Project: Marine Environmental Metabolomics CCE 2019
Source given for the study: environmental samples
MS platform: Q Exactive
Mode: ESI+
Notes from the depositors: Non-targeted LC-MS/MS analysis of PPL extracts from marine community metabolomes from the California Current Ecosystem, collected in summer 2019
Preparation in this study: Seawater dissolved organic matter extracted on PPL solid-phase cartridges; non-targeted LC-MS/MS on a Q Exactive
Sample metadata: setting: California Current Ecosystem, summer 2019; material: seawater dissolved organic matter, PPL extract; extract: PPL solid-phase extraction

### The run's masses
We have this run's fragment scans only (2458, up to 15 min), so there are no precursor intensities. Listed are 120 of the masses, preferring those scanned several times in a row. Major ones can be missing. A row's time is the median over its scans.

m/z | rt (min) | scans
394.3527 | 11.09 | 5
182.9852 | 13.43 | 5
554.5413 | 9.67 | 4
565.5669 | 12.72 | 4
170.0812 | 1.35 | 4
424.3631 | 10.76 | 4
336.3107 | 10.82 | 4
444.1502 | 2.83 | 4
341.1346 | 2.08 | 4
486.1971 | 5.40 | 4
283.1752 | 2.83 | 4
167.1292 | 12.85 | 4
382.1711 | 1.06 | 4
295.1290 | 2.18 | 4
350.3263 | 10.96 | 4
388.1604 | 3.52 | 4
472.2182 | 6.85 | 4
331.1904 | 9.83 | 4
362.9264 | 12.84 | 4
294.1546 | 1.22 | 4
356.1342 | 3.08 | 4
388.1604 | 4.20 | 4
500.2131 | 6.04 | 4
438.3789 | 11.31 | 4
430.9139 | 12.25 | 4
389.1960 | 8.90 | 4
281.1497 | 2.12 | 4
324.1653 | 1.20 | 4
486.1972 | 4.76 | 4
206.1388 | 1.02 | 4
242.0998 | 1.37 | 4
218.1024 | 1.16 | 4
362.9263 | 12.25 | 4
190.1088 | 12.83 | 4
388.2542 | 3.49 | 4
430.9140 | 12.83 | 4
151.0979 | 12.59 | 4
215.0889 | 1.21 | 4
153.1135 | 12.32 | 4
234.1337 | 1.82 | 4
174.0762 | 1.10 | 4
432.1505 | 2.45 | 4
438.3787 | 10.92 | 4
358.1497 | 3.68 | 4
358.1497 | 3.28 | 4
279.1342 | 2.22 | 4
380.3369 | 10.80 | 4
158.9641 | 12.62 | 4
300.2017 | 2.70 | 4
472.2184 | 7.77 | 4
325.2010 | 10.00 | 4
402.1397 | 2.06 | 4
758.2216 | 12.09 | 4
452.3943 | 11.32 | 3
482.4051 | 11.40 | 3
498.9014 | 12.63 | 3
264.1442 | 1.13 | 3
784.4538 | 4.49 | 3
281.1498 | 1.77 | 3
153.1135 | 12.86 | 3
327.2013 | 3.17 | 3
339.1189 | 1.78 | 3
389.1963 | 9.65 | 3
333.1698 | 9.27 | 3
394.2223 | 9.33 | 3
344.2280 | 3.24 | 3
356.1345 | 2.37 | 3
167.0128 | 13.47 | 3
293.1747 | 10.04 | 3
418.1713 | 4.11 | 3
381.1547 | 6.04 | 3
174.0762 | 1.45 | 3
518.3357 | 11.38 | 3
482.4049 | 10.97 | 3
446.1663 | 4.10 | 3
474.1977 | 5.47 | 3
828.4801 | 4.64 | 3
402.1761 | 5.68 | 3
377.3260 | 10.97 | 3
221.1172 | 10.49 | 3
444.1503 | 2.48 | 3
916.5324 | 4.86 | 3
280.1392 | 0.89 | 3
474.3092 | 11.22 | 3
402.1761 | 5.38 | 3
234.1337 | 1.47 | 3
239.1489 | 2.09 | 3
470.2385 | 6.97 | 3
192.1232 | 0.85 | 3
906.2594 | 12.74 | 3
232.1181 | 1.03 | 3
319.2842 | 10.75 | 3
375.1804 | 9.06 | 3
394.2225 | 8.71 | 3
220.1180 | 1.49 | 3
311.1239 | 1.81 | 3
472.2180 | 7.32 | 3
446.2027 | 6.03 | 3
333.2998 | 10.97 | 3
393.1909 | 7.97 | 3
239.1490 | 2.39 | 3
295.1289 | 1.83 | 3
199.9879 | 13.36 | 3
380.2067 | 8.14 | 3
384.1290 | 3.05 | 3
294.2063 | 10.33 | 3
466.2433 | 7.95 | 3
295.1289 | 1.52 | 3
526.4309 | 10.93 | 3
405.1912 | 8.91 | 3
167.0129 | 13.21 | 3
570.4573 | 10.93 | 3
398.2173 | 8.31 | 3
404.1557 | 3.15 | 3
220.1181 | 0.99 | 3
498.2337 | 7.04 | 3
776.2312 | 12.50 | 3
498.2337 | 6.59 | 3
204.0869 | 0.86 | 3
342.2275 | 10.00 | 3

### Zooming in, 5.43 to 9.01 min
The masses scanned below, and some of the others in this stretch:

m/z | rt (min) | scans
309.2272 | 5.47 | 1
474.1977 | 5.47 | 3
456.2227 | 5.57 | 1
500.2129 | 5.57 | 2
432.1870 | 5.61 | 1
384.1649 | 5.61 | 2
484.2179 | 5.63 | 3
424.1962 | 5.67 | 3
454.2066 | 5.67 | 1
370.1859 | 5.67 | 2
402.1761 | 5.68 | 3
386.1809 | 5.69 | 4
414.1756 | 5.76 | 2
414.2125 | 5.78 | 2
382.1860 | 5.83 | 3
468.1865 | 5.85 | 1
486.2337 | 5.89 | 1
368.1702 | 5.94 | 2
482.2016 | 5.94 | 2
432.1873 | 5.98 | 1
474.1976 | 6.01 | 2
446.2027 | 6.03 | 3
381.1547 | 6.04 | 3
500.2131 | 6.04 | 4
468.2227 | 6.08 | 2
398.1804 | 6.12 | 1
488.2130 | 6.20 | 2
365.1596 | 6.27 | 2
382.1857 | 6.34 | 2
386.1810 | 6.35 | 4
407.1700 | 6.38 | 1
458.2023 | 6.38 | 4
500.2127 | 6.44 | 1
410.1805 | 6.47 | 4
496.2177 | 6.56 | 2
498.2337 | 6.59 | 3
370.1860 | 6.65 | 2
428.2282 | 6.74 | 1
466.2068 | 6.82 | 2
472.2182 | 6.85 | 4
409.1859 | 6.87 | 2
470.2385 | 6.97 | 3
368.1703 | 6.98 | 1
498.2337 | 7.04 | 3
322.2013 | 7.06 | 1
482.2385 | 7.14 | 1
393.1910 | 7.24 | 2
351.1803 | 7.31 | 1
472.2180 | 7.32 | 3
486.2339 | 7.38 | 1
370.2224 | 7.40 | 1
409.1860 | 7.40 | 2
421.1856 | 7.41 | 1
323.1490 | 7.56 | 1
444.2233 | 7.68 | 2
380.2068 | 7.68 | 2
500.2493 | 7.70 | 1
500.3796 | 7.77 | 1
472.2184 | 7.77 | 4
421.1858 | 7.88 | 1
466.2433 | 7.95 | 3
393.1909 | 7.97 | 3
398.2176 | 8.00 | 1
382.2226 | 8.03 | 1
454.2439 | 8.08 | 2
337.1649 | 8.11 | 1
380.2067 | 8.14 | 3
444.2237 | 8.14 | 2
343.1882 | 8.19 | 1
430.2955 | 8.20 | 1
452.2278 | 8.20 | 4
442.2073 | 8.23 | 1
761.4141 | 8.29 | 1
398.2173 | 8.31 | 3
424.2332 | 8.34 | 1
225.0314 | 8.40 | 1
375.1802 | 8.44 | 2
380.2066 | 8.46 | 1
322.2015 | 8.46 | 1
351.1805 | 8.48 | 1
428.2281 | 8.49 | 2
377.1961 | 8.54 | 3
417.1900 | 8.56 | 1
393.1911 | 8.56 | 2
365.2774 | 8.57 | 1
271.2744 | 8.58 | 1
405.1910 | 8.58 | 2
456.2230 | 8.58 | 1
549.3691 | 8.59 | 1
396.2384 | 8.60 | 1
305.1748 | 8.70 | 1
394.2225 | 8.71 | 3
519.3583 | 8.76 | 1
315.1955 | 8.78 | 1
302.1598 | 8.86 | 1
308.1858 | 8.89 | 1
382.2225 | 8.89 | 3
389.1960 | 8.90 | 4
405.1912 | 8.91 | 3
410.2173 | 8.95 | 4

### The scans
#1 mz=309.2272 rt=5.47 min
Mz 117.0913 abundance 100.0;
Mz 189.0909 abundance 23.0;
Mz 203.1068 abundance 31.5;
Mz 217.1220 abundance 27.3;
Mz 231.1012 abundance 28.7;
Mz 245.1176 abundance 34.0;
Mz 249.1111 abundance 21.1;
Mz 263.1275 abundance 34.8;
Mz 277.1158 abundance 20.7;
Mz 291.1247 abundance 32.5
Ion C15H33O6+, likely [M+H]+ of C15H32O6; structure open. Much of the strong signal is not assigned to this ion.

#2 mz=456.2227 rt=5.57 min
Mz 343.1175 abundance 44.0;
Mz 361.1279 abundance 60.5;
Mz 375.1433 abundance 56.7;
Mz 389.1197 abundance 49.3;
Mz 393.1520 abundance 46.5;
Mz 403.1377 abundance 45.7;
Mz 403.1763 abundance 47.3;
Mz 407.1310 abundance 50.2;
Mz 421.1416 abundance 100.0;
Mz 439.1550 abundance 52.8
Ion C22H34NO9+, likely [M+NH4]+ of C22H30O9; structure open.

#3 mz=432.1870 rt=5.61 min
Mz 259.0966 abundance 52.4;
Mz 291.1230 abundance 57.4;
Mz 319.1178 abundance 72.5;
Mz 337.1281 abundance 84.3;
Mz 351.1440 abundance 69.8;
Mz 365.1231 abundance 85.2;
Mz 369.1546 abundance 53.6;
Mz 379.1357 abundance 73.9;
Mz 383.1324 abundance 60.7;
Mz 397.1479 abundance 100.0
The ion is C19H30NO10+. (p = 0.96).
Assigned peaks:
- 369.1546 C18H25O8+ loss of CH5NO2
- 365.1231 C18H21O8+
- 351.1440 C18H23O7+
- 337.1281 C17H21O7+
- 319.1178 C17H19O6+
- 291.1230 C16H19O5+

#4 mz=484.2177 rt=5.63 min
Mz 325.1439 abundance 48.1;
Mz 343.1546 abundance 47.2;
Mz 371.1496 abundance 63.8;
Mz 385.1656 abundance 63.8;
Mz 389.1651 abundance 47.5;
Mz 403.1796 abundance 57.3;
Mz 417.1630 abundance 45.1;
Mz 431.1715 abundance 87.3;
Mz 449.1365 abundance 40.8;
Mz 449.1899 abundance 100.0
The ion is C23H34NO10+.

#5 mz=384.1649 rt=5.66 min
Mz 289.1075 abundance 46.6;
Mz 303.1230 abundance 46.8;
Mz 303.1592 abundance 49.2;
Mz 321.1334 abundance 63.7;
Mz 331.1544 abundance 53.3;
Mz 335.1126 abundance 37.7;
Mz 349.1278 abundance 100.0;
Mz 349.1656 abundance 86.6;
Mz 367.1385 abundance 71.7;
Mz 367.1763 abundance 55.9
Ion C18H26NO8+, likely [M+NH4]+ of C18H22O8; structure open. (p = 0.98).
Assigned peaks:
- 367.1385 C18H23O8+ loss of NH3
- 335.1126 C17H19O7+
- 321.1334 C17H21O6+ loss of CH5NO2
- 303.1230 C17H19O5+
- 289.1075 C16H17O5+

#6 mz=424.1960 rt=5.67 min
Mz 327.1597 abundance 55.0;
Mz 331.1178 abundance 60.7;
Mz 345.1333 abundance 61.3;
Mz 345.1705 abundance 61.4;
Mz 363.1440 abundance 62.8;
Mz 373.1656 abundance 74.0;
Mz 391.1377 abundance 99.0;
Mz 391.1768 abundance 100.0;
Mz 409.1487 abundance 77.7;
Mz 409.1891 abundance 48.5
Reads as metal adduct ion. (p = 0.71)

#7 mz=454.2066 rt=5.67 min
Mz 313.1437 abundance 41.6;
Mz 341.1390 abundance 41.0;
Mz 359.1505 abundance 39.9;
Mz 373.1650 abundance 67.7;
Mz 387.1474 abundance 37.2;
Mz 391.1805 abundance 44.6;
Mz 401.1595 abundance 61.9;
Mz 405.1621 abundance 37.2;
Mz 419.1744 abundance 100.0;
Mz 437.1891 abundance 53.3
Ion C22H32NO9+, likely [M+NH4]+ of C22H28O9; structure open.

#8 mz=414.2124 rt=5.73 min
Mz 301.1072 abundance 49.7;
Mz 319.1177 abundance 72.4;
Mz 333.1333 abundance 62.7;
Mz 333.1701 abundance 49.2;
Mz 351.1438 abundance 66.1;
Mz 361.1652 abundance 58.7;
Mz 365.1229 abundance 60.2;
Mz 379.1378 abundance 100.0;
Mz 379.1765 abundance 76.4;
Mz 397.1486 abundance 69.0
Ion C20H32NO8+, likely [M+NH4]+ of C20H28O8; structure open. (p = 0.95).
Assigned peaks:
- 379.1765 C20H27O7+ loss of H2O + NH3
- 361.1652 C20H25O6+ loss of 2 H2O + NH3
- 351.1438 C18H23O7+
- 333.1701 C19H25O5+
- 333.1333 C18H21O6+
- 319.1177 C17H19O6+
- 301.1072 C17H17O5+

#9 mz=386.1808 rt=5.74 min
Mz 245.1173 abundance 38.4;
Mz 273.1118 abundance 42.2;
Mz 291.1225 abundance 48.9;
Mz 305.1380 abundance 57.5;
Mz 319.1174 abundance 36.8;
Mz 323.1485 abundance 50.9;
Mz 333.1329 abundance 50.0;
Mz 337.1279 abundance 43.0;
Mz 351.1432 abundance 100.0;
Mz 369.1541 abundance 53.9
Ion C18H28NO8+, likely [M+NH4]+ of C18H24O8; structure open.

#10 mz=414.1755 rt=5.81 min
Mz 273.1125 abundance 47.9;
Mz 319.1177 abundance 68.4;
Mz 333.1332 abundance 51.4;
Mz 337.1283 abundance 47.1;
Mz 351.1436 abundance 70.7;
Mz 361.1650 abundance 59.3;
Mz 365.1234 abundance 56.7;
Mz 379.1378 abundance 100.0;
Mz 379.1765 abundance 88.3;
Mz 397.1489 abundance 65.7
Ion C19H28NO9+, likely [M+NH4]+ of C19H24O9; structure open. (p = 1.00).
Assigned peaks:
- 365.1234 C18H21O8+
- 351.1436 C18H23O7+ loss of CH5NO2
- 337.1283 C17H21O7+ loss of C2H7NO2
- 333.1332 C18H21O6+
- 319.1177 C17H19O6+
- 273.1125 C16H17O4+

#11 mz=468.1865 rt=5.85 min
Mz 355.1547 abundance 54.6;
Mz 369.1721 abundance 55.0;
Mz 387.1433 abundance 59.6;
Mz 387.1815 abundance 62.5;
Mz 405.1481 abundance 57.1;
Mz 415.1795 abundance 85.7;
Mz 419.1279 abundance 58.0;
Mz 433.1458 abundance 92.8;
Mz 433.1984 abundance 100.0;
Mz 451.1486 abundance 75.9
Best ion formula, uncertain: C22H30NO10+.

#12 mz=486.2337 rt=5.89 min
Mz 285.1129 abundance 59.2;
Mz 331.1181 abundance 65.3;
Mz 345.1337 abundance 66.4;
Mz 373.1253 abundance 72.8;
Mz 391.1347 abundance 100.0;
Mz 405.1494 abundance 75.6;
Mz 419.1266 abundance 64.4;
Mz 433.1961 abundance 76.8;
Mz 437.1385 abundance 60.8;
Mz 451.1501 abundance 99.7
The ion is C23H36NO10+. This scan alone may not settle the call. Much of the strong signal is not assigned to this ion.

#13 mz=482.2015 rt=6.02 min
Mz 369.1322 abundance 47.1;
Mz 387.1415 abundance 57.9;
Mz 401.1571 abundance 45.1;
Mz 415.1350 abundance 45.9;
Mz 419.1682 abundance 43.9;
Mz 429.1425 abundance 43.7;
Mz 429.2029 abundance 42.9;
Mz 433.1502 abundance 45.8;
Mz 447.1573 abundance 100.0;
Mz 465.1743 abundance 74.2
The ion is C23H32NO10+.

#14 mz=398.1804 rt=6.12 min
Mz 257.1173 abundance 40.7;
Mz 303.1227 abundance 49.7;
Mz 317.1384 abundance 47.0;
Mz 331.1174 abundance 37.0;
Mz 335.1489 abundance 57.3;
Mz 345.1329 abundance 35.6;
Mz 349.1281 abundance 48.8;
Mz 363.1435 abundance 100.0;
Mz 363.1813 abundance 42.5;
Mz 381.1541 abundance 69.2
Ion C19H28NO8+, likely [M+NH4]+ of C19H24O8; structure open. (p = 0.99).
Assigned peaks:
- 349.1281 C18H21O7+
- 335.1489 C18H23O6+ loss of CH5NO2
- 331.1174 C18H19O6+
- 317.1384 C18H21O5+
- 303.1227 C17H19O5+
- 257.1173 C16H17O3+

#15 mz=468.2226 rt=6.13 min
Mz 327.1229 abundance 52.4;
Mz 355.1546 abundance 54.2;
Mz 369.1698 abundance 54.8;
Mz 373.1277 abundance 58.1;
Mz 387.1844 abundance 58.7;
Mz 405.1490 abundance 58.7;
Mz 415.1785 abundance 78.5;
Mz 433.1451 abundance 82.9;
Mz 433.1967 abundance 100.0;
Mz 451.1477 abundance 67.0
The ion is C23H34NO9+. Much of the strong signal is not assigned to this ion.

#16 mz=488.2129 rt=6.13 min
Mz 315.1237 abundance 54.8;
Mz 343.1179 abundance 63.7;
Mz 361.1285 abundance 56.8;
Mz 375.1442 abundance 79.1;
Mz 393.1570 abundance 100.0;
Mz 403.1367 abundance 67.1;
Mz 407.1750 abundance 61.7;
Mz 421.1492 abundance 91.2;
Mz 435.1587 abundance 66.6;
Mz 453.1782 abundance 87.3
Ion C22H34NO11+, likely [M+NH4]+ of C22H30O11; structure open. (p = 0.75).
Assigned peaks:
- 453.1782 C22H29O10+ loss of H2O + NH3
- 421.1492 C21H25O9+
- 393.1570 C20H25O8+
- 375.1442 C20H23O7+
- 361.1285 C19H21O7+
- 343.1179 C19H19O6+

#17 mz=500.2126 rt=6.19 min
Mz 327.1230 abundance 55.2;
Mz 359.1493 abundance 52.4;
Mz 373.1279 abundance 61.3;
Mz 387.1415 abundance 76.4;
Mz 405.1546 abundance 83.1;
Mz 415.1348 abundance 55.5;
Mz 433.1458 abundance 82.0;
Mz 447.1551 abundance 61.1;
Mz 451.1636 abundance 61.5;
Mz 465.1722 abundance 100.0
Best ion formula, uncertain: C23H34NO11+. This scan alone may not settle the call.

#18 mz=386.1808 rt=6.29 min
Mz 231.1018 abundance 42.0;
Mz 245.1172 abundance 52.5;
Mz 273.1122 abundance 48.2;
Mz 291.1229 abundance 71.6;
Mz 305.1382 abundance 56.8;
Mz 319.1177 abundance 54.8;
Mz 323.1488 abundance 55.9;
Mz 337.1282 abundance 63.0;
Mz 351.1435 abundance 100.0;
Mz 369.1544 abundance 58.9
Ion C18H28NO8+, likely [M+NH4]+ of C18H24O8; structure open. (p = 0.99).
Assigned peaks:
- 369.1544 C18H25O8+ loss of NH3
- 337.1282 C17H21O7+
- 323.1488 C17H23O6+ loss of CH5NO2
- 319.1177 C17H19O6+
- 305.1382 C17H21O5+
- 291.1229 C16H19O5+
- 273.1122 C16H17O4+
- 245.1172 C15H17O3+

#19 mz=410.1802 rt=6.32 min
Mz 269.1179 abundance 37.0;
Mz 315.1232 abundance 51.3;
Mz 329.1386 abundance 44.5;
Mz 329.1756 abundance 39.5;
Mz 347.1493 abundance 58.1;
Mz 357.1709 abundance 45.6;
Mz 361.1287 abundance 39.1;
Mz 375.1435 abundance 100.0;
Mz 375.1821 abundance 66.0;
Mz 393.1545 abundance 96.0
Ion C20H28NO8+, likely [M+NH4]+ of C20H24O8; structure open. (p = 0.97).
Assigned peaks:
- 393.1545 C20H25O8+ loss of NH3
- 361.1287 C19H21O7+
- 347.1493 C19H23O6+ loss of CH5NO2
- 329.1386 C19H21O5+
- 315.1232 C18H19O5+
- 269.1179 C17H17O3+

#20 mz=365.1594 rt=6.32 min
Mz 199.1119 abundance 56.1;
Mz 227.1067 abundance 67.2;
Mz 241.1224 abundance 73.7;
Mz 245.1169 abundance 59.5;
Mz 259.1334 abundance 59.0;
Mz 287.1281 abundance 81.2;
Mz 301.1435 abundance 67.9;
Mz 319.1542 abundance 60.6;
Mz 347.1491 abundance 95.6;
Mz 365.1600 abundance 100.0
Ion C19H25O7+, likely [M+H]+ of C19H24O7; structure open. (p = 0.87).
Assigned peaks:
- 365.1600 C19H25O7+ precursor
- 347.1491 C19H23O6+ loss of H2O
- 319.1542 C18H23O5+ loss of CH2O2
- 301.1435 C18H21O4+ loss of CH2O2 + H2O
- 287.1281 C17H19O4+ loss of C2H6O3
- 259.1334 C16H19O3+
- 241.1224 C16H17O2+
- 227.1067 C15H15O2+
- 199.1119 C14H15O+

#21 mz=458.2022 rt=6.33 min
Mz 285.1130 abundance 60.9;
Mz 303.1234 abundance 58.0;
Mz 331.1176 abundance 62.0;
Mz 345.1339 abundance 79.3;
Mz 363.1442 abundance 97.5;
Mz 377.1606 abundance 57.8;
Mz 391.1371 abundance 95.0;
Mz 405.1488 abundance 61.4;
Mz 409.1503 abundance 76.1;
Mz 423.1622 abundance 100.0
Ion C21H32NO10+, likely [M+NH4]+ of C21H28O10; structure open. (p = 0.97).
Assigned peaks:
- 409.1503 C20H25O9+
- 377.1606 C20H25O7+
- 363.1442 C19H23O7+
- 345.1339 C19H21O6+
- 331.1176 C18H19O6+

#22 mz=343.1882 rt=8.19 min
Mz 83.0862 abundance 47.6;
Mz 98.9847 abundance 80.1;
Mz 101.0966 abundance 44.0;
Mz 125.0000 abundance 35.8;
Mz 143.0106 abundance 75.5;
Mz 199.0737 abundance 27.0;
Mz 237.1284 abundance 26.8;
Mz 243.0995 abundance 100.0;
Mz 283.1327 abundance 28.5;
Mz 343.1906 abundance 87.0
[M+H]+ of C14H31O7P; a weak lead is bis(2-butoxyethyl) 2-hydroxyethyl phosphate, CCCCOCCOP(=O)(OCCO)OCCOCCCC or something close to it. (p = 0.51).
Assigned peaks:
- 343.1906 C14H32O7P+ precursor
- 243.0995 C8H20O6P+
- 199.0737 C6H16O5P+
- 143.0106 C2H8O5P+
- 125.0000 C2H6O4P+
- 101.0966 C6H13O+
- 98.9847 H4O4P+
- 83.0862 C6H11+
Structure candidates for C14H31O7P [M+H]+, most likely first:
- bis(2-butoxyethyl) 2-hydroxyethyl phosphate, CCCCOCCOP(=O)(OCCO)OCCOCCCC 0.23
- not listed 0.77

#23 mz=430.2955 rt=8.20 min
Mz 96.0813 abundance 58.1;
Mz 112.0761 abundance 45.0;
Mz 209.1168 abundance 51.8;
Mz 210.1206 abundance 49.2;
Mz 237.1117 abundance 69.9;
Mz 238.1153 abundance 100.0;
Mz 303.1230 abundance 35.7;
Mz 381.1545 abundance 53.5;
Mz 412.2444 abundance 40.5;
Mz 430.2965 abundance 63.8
Best ion formula, uncertain: C26H40NO4+.

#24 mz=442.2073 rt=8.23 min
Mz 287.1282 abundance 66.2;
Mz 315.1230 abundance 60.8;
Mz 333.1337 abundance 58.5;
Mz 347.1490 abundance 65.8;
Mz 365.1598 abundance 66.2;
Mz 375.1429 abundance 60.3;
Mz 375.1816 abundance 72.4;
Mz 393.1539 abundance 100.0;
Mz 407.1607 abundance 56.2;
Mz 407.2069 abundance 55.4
Ion C21H32NO9+, likely [M+NH4]+ of C21H28O9; structure open. (p = 0.98).
Assigned peaks:
- 365.1598 C19H25O7+ loss of C2H7NO2
- 347.1490 C19H23O6+
- 333.1337 C18H21O6+
- 315.1230 C18H19O5+

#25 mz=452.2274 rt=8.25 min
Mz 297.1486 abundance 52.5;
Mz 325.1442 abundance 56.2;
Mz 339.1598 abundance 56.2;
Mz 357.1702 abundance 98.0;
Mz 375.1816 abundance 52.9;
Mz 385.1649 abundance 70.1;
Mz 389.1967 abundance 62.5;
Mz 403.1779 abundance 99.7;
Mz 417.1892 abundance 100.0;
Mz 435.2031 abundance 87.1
The ion is C23H34NO8+. (p = 0.99). Likely class: Prenol lipids.
Assigned peaks:
- 435.2031 C23H31O8+ loss of NH3
- 403.1779 C22H27O7+
- 389.1967 C22H29O6+ loss of CH5NO2
- 385.1649 C22H25O6+
- 375.1816 C21H27O6+ loss of C2H7NO2
- 357.1702 C21H25O5+
- 339.1598 C21H23O4+
- 325.1442 C20H21O4+

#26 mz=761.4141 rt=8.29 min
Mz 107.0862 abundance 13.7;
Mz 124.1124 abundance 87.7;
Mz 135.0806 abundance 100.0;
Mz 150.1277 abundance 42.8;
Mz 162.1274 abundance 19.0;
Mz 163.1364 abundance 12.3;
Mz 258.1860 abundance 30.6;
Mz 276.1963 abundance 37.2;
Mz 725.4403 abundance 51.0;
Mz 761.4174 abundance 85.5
Neutral losses: HCl to 725.4403. Low-mass fragments fit 150.1277 C10H16N+, 135.0806 C9H11O+, 124.1124 C8H14N+, 107.0862 C8H11+. No formula scored well. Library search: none.

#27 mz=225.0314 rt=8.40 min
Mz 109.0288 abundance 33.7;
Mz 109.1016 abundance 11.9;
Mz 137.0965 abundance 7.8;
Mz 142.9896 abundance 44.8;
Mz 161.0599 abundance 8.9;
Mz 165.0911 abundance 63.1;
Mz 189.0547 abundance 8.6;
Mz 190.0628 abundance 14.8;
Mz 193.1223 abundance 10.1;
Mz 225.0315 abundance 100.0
Ion C11H10ClO3+, likely [M+H]+ of C11H9ClO3; structure open. (p = 0.94).
Assigned peaks:
- 225.0315 C11H10ClO3+ precursor
- 190.0628 C11H10O3+•
- 189.0547 C11H9O3+ loss of HCl
- 161.0599 C10H9O2+ loss of CHClO
- 142.9896 C6H4ClO2+ loss of C5H6O
- 109.0288 C6H5O2+

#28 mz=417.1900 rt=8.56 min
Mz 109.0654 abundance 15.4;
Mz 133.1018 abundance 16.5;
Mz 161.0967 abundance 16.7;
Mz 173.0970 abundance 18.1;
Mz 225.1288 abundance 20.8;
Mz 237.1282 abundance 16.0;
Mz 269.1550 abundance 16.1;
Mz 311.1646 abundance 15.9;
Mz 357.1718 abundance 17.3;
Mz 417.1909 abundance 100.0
Best ion formula, uncertain: C23H29O7+. (p = 0.57).
Assigned peaks:
- 417.1909 C23H29O7+ precursor
- 357.1718 C21H25O5+ loss of C2H4O2
- 311.1646 C20H23O3+
- 269.1550 C18H21O2+
- 237.1282 C17H17O+
- 225.1288 C16H17O+
- 173.0970 C12H13O+
- 161.0967 C11H13O+
- 133.1018 C10H13+
- 109.0654 C7H9O+

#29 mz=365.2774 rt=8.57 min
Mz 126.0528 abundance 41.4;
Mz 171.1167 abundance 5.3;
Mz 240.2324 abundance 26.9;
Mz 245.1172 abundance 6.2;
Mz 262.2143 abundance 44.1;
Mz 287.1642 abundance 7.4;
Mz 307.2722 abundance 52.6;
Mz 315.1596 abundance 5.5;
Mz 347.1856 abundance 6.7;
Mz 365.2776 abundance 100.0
[M+Na]+ of C19H38N2O3; a weak lead is Lauramidopropyl betaine, CCCCCCCCCCCC(=O)NCCC[N+](C)(C)CC(=O)[O-] or something close to it. This scan alone may not settle the call. (p = 0.58).
Assigned peaks:
- 365.2776 C19H38N2NaO3+ precursor
- 307.2722 C17H36N2NaO+ loss of C2H2O2
- 262.2143 C15H29NNaO+
- 240.2324 C15H30NO+
- 171.1167 C13H15+
- 126.0528 C4H9NNaO2+

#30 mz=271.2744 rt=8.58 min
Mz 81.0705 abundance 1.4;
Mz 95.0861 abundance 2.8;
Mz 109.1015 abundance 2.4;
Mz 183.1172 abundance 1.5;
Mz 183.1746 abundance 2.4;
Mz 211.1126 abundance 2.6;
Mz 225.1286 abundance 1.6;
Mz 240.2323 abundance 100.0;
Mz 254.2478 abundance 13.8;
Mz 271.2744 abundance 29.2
[M+H]+ of C16H34N2O; a weak lead is N-[3-(methylamino)propyl]dodecanamide, CCCCCCCCCCCC(=O)NCCCNC or something close to it. (p = 0.66).
Assigned peaks:
- 271.2744 C16H35N2O+ precursor
- 254.2478 C16H32NO+ loss of NH3
- 240.2323 C15H30NO+ loss of CH5N

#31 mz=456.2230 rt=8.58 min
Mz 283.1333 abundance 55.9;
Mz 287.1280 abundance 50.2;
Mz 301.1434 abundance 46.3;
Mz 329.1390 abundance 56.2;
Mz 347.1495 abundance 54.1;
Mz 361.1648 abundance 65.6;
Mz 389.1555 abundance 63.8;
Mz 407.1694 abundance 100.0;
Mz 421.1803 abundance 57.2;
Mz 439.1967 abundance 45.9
The ion is C22H34NO9+. (p = 1.00).
Assigned peaks:
- 439.1967 C22H31O9+ loss of NH3
- 361.1648 C20H25O6+
- 347.1495 C19H23O6+
- 329.1390 C19H21O5+

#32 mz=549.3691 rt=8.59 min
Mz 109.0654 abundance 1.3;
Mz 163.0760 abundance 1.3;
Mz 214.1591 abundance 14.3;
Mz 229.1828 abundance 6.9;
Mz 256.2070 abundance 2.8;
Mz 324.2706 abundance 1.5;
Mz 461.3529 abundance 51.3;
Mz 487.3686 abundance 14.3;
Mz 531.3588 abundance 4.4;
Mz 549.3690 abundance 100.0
Candidate ion formulas, none certain: C34H49N2O4+, score 0.84. Under C34H49N2O4+: fragments: 531.3588 C34H47N2O3+, 487.3686 C33H47N2O+, 461.3529 C31H45N2O+, 256.2070 C18H26N+, 214.1591 C15H20N+. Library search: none.

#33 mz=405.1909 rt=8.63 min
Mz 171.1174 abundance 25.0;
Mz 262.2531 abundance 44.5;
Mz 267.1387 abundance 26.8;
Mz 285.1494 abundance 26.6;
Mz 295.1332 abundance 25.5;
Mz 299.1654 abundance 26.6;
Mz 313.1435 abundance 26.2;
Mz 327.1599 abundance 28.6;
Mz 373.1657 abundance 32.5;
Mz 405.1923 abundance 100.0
The ion is C22H29O7+. (p = 1.00).
Assigned peaks:
- 405.1923 C22H29O7+ precursor
- 373.1657 C21H25O6+ loss of CH4O
- 327.1599 C20H23O4+ loss of C2H6O3
- 313.1435 C19H21O4+ loss of C3H8O3
- 299.1654 C19H23O3+
- 295.1332 C19H19O3+
- 285.1494 C18H21O3+
- 267.1387 C18H19O2+
- 171.1174 C13H15+

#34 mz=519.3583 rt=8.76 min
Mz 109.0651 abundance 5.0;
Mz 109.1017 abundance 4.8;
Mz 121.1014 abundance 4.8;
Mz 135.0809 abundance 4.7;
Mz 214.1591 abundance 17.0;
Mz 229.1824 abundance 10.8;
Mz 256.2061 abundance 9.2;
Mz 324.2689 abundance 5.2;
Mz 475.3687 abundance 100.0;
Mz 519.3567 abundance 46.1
Best ion formula, uncertain: C33H47N2O3+. (p = 0.86).
Assigned peaks:
- 519.3567 C33H47N2O3+ precursor
- 475.3687 C32H47N2O+ loss of CO2
- 324.2689 C23H34N+
- 256.2061 C18H26N+
- 229.1824 C16H23N+•
- 214.1591 C15H20N+
- 135.0809 C9H11O+
- 121.1014 C9H13+
- 109.1017 C8H13+
- 109.0651 C7H9O+

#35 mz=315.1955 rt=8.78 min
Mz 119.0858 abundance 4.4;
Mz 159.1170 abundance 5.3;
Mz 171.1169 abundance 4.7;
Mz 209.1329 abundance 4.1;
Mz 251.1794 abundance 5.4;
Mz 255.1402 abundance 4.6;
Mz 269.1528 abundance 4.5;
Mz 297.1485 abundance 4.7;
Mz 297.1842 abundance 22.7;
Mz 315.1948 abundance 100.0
The ion is C20H27O3+. (p = 1.00).
Assigned peaks:
- 315.1948 C20H27O3+ precursor
- 251.1794 C19H23+ loss of CH2O2 + H2O
- 209.1329 C16H17+
- 171.1169 C13H15+
- 159.1170 C12H15+
- 119.0858 C9H11+

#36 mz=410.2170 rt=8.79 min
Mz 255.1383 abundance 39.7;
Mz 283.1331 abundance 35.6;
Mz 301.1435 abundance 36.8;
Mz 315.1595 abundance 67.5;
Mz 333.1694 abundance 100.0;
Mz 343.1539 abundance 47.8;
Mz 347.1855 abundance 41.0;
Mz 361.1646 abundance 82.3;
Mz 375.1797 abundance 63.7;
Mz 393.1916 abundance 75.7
Ion C21H32NO7+, likely [M+NH4]+ of C21H28O7; structure open. (p = 0.95).
Assigned peaks:
- 393.1916 C21H29O7+ loss of NH3
- 361.1646 C20H25O6+
- 347.1855 C20H27O5+ loss of CH5NO2
- 343.1539 C20H23O5+
- 315.1595 C19H23O4+
- 301.1435 C18H21O4+
- 283.1331 C18H19O3+

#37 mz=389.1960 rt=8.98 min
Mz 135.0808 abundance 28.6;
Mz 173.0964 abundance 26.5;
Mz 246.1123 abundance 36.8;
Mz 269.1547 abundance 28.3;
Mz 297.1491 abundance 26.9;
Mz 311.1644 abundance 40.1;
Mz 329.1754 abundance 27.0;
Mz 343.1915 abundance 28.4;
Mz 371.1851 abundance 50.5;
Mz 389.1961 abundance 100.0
[M+H]+ of C22H28O6; probably Quassin, COC1=CC(C)C2CC3OC(=O)CC4C(C)=C(OC)C(=O)C(C2(C)C1=O)C34C or a near isomer. (p = 0.80).
Assigned peaks:
- 389.1961 C22H29O6+ precursor
- 371.1851 C22H27O5+ loss of H2O
- 343.1915 C21H27O4+ loss of CH2O2
- 329.1754 C20H25O4+ loss of C2H4O2
- 311.1644 C20H23O3+ loss of C2H6O3
- 297.1491 C19H21O3+ loss of C3H8O3
- 269.1547 C18H21O2+
- 173.0964 C12H13O+
- 135.0808 C9H11O+
Structure candidates for C22H28O6 [M+H]+, most likely first:
- Quassin, COC1=CC(C)C2CC3OC(=O)CC4C(C)=C(OC)C(=O)C(C2(C)C1=O)C34C 0.44
- COC1=CC(C)C2CC3OC(=O)C=C4C(C)C5OCOC5C(C43C)C2(C)C1=O 0.12
- not listed 0.44

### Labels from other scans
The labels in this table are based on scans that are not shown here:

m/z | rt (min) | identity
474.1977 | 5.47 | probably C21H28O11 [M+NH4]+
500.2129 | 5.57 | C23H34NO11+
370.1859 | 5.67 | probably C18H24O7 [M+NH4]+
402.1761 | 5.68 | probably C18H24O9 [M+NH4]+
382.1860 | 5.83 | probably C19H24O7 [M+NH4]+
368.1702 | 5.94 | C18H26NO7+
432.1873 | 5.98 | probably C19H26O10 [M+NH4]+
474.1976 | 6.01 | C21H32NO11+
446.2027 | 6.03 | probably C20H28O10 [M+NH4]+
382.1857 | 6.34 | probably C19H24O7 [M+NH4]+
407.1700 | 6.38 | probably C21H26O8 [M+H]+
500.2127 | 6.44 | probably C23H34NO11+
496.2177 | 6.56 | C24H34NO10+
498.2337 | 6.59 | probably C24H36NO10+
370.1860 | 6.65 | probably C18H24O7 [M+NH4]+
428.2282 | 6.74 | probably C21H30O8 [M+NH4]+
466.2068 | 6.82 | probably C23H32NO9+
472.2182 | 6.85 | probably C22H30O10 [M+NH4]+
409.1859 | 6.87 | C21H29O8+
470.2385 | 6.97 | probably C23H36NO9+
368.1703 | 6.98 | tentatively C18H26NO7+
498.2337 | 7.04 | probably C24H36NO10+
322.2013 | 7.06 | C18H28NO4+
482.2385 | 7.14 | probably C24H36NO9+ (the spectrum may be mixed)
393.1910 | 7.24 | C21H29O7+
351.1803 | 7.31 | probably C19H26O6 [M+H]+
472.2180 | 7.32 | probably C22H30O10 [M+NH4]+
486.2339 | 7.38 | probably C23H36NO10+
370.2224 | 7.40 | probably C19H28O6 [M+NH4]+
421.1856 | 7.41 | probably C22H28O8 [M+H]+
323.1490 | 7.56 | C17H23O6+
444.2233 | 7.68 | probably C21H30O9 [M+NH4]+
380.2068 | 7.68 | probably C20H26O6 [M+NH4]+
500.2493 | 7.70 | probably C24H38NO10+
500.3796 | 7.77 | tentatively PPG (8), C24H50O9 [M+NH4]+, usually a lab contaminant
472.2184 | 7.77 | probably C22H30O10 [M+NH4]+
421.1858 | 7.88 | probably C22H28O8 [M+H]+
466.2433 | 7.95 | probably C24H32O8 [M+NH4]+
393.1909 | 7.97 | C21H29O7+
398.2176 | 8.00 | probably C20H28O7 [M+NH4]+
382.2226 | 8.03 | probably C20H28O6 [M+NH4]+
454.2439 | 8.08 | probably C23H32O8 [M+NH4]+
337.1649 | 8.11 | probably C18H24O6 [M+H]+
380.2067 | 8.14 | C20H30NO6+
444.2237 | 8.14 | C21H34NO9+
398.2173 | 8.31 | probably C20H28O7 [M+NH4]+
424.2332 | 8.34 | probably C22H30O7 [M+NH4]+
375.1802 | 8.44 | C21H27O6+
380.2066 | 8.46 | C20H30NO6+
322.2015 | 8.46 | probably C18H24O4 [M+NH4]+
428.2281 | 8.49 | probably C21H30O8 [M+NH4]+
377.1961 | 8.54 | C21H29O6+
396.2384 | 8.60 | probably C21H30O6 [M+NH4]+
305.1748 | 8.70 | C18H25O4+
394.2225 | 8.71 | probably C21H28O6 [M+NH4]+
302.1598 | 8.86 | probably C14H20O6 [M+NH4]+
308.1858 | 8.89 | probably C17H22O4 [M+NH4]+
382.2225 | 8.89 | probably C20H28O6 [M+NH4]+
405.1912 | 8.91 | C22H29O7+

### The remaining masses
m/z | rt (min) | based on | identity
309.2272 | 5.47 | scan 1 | probably C15H32O6 [M+H]+ (the spectrum may be mixed)
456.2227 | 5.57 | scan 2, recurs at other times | probably C22H30O9 [M+NH4]+ (perhaps background, or a peak's tail)
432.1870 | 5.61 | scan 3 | C19H30NO10+
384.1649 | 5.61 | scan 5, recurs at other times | probably C18H22O8 [M+NH4]+ (perhaps background, or a peak's tail)
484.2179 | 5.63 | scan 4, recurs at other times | probably C23H34NO10+ (perhaps background, or a peak's tail)
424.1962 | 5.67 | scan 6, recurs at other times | probably a metal adduct ion (perhaps background, or a peak's tail)
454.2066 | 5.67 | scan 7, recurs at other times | probably C22H28O9 [M+NH4]+ (perhaps background, or a peak's tail)
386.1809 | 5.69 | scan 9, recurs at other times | probably C18H24O8 [M+NH4]+ (perhaps background, or a peak's tail)
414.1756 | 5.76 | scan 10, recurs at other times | probably C19H24O9 [M+NH4]+ (perhaps background, or a peak's tail)
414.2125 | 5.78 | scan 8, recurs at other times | probably C20H28O8 [M+NH4]+ (perhaps background, or a peak's tail)
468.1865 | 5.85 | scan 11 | tentatively C22H30NO10+
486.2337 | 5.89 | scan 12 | probably C23H36NO10+ (the spectrum may be mixed)
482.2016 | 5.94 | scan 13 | probably C23H32NO10+
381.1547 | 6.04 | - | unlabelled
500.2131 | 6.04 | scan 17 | tentatively C23H34NO11+
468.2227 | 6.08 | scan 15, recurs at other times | probably C23H34NO9+ (the spectrum may be mixed) (perhaps background, or a peak's tail)
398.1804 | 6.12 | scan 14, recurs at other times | probably C19H24O8 [M+NH4]+ (perhaps background, or a peak's tail)
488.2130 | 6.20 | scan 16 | probably C22H30O11 [M+NH4]+
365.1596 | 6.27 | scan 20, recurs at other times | probably C19H24O7 [M+H]+ (perhaps background, or a peak's tail)
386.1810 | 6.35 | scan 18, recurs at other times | probably C18H24O8 [M+NH4]+ (perhaps background, or a peak's tail)
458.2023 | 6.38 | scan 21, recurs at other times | probably C21H28O10 [M+NH4]+ (perhaps background, or a peak's tail)
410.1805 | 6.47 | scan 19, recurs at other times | probably C20H24O8 [M+NH4]+ (perhaps background, or a peak's tail)
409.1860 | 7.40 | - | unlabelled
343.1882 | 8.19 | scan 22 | tentatively bis(2-butoxyethyl) 2-hydroxyethyl phosphate or an isomer, C14H31O7P [M+H]+, usually a lab contaminant
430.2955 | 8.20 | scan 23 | tentatively C26H40NO4+
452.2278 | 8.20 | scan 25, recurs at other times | C23H34NO8+ (perhaps background, or a peak's tail)
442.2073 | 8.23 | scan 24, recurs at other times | probably C21H28O9 [M+NH4]+ (perhaps background, or a peak's tail)
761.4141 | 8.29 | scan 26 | unlabelled
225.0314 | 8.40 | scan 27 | probably C11H9ClO3 [M+H]+
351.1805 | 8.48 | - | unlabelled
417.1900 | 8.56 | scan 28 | tentatively C23H29O7+
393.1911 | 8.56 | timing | probably [M+H-H2O]+ of the molecule that gives 428.2281 (C21H30O8)
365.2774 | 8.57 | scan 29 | tentatively Lauramidopropyl betaine or an isomer, C19H38N2O3 [M+Na]+, usually a lab contaminant
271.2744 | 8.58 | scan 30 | tentatively N-[3-(methylamino)propyl]dodecanamide or an isomer, C16H34N2O [M+H]+, usually a lab contaminant
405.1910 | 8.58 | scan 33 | C22H29O7+
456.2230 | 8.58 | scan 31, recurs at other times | C22H34NO9+ (perhaps background, or a peak's tail)
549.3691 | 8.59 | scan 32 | unlabelled
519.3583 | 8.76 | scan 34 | tentatively C33H47N2O3+
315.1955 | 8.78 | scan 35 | C20H27O3+
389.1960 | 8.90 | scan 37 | likely Quassin or an isomer, C22H28O6 [M+H]+
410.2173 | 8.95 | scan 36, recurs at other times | probably C21H28O7 [M+NH4]+ (perhaps background, or a peak's tail)

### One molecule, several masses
- At 8.49 min, 2 masses probably come from one molecule, C21H30O8: 428.2281 [M+NH4]+ and 393.1911 [M+H-H2O]+.